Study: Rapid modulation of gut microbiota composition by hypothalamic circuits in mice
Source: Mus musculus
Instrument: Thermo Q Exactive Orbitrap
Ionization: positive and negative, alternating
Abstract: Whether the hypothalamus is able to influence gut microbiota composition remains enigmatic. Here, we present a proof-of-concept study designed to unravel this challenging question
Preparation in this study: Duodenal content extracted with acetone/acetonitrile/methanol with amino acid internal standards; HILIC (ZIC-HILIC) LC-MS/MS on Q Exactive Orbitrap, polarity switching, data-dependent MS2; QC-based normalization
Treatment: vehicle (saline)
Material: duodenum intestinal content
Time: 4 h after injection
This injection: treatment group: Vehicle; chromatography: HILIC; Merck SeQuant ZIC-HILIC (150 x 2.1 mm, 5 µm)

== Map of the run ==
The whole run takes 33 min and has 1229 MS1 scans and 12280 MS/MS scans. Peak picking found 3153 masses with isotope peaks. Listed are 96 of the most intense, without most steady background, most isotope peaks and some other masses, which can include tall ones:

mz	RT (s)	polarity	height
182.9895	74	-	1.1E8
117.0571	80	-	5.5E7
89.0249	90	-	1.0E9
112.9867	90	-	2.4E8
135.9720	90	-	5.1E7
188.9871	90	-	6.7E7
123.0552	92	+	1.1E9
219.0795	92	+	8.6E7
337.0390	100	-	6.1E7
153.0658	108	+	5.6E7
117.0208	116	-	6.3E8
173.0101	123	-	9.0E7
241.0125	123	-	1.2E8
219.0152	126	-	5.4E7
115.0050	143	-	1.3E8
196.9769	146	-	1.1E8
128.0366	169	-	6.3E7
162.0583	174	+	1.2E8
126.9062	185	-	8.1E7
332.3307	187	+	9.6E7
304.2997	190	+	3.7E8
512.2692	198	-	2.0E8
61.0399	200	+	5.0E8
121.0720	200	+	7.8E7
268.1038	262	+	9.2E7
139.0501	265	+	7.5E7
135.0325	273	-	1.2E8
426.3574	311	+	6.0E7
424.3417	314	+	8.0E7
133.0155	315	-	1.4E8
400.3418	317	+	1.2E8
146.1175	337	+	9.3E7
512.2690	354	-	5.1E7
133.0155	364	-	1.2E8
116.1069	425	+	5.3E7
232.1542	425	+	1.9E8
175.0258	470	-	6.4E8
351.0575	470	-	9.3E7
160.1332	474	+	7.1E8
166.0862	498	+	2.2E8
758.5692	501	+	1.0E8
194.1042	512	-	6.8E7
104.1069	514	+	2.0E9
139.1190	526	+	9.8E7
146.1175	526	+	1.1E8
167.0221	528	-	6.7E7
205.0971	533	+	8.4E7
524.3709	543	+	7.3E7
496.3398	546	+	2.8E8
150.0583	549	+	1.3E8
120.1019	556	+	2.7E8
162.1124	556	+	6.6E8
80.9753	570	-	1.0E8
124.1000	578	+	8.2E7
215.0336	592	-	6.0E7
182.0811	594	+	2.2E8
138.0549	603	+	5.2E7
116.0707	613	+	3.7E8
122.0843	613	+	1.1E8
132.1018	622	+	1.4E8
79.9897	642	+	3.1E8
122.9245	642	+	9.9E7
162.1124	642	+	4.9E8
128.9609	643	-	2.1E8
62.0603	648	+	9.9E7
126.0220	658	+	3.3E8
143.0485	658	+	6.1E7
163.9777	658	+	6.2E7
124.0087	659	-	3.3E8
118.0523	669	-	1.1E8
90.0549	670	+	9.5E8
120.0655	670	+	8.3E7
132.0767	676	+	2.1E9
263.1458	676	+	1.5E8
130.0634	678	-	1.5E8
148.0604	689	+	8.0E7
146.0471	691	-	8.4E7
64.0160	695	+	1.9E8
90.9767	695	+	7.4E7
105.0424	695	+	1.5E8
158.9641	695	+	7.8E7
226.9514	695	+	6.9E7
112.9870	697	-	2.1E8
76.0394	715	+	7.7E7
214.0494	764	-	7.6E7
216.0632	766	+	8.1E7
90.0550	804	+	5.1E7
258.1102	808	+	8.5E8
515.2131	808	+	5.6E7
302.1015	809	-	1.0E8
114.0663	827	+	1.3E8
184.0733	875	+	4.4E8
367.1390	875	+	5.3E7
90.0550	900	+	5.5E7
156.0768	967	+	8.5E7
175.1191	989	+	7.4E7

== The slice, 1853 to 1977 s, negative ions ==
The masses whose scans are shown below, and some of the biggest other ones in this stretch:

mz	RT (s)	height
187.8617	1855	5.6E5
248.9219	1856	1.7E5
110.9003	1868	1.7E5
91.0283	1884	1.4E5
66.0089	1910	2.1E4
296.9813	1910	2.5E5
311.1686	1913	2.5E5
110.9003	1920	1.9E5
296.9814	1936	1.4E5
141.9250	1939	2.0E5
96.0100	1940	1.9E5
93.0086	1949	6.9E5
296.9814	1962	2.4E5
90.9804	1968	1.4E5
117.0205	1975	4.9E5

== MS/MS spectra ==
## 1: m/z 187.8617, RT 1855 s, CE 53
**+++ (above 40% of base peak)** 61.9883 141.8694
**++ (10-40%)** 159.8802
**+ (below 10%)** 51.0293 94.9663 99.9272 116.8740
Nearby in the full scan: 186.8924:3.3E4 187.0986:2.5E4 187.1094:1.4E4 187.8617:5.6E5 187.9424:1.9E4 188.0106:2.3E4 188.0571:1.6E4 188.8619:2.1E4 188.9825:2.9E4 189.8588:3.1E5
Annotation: Reads as inorganic or metal-containing ion. Confidence 0.80.

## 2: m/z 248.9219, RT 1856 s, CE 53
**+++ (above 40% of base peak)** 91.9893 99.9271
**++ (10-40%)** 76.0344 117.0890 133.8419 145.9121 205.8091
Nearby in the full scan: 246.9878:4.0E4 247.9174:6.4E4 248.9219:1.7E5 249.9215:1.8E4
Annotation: Reads as inorganic or metal-containing ion. Confidence 0.65.

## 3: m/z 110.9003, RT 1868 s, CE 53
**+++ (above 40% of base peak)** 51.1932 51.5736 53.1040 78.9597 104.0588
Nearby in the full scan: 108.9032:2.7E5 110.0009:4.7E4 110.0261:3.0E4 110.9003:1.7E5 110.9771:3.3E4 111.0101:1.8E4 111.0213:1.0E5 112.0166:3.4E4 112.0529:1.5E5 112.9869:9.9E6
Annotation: Reads as inorganic or metal-containing ion. This scan alone may not settle the call. Confidence 0.78.

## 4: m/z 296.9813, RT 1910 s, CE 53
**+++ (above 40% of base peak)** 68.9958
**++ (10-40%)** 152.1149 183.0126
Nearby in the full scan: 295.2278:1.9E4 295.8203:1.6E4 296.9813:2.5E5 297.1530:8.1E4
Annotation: The ion is C5H4F6NaO6-. Another ion of the same compound would help confirm this. Confidence 0.91.

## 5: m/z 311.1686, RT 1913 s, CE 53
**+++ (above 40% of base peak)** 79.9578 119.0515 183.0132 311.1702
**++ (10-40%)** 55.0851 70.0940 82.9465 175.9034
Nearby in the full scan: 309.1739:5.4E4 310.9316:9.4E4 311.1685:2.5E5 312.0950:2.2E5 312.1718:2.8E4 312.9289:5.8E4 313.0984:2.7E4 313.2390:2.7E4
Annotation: C17H27O3S-; most likely C17H28O3S as [M-H]-. No structure assigned. Confidence 0.97. Class: Benzene and substituted derivatives.
Peaks: 311.1702 = C17H27O3S- (precursor); 183.0132 = C8H7O3S- (C9H20 lost)
Chance of each structure for C17H28O3S [M-H]-: C11-LAS, CCCCCCC(CCCC)c1ccc(S(=O)(=O)O)cc1: 0.11; 4-undecan-3-ylbenzenesulfonic acid, CCCCCCCCC(CC)c1ccc(S(=O)(=O)O)cc1: 0.07; 4-undecan-6-ylbenzenesulfonic acid, CCCCCC(CCCCC)c1ccc(S(=O)(=O)O)cc1: 0.05; 4-undecan-4-ylbenzenesulfonic acid, CCCCCCCC(CCC)c1ccc(S(=O)(=O)O)cc1 (in silico): 0.05; none of these: 0.72

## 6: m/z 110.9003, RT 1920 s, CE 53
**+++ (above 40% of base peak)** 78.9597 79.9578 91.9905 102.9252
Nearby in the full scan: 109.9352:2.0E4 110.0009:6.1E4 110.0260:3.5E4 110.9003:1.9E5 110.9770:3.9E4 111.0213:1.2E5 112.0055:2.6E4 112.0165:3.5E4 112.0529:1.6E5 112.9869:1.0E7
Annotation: Reads as inorganic or metal-containing ion. Confidence 0.65.

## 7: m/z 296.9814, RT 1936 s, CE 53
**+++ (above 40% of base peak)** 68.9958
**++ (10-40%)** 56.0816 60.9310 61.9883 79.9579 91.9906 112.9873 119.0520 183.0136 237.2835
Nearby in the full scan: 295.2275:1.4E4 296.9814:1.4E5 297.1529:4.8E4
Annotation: The ion is C5H4F6NaO6-. Another ion of the same compound would help confirm this.

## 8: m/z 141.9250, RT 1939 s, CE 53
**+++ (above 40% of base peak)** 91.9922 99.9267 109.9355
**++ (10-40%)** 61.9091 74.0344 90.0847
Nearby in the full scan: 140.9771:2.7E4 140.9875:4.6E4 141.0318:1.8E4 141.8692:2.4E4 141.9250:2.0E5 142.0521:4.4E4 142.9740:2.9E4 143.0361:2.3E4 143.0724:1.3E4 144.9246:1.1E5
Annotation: Reads as inorganic or metal-containing ion. This scan alone may not settle the call. Confidence 0.78.

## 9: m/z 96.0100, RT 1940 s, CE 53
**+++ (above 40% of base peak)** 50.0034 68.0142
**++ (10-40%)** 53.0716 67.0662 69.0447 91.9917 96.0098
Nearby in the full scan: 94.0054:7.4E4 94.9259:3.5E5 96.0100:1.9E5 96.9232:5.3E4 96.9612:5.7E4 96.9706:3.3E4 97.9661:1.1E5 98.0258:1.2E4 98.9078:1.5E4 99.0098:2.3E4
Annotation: Neutral losses: CO to 68.0142, CH2O2 to 50.0034. Fragments with one fitting formula: 68.0142 C3H2NO-. No formula scored well. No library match.

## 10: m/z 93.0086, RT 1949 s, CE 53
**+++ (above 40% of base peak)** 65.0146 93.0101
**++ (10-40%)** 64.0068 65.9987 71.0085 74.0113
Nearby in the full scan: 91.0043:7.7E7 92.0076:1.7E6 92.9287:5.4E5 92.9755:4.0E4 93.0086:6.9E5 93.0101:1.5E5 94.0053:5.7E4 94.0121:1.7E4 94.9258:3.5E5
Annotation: Neutral losses: HCN to 65.9987, CO to 65.0146. No formula scored well. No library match. The spectrum may be mixed.

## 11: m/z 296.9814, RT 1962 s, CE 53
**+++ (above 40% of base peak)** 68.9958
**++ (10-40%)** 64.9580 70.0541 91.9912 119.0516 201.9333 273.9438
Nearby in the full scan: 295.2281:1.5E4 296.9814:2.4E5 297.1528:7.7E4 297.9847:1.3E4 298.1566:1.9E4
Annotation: The ion is C5H4F6NaO6-. Another ion of the same compound would help confirm this. Confidence 0.93.

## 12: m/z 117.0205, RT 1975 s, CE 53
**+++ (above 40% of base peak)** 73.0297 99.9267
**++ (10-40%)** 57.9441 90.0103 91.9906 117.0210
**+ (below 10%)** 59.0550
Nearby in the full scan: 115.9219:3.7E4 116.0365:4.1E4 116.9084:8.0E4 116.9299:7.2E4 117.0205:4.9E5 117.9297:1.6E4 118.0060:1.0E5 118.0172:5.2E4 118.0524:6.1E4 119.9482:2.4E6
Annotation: Neutral losses: HCN to 90.0103, CO2 to 73.0297. Fragments with one fitting formula: 73.0297 C3H5O2-. No formula scored well. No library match.

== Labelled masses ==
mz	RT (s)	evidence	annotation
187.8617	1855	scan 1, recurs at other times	probably an inorganic or metal-containing ion (perhaps background, or a peak's tail)
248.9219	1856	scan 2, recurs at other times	probably an inorganic or metal-containing ion (perhaps background, or a peak's tail)
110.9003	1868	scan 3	probably an inorganic or metal-containing ion
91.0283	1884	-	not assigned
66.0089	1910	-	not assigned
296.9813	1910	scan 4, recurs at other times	probably C5H4F6NaO6- (perhaps background, or a peak's tail)
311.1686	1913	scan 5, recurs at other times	probably C17H28O3S [M-H]- (perhaps background, or a peak's tail)
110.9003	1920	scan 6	probably an inorganic or metal-containing ion
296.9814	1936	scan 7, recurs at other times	probably C5H4F6NaO6- (perhaps background, or a peak's tail)
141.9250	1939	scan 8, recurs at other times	probably an inorganic or metal-containing ion (perhaps background, or a peak's tail)
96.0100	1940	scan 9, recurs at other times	not assigned (perhaps background, or a peak's tail)
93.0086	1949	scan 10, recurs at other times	not assigned (perhaps background, or a peak's tail)
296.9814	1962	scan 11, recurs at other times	probably C5H4F6NaO6- (perhaps background, or a peak's tail)
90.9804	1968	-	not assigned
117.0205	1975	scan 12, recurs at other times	not assigned (perhaps background, or a peak's tail)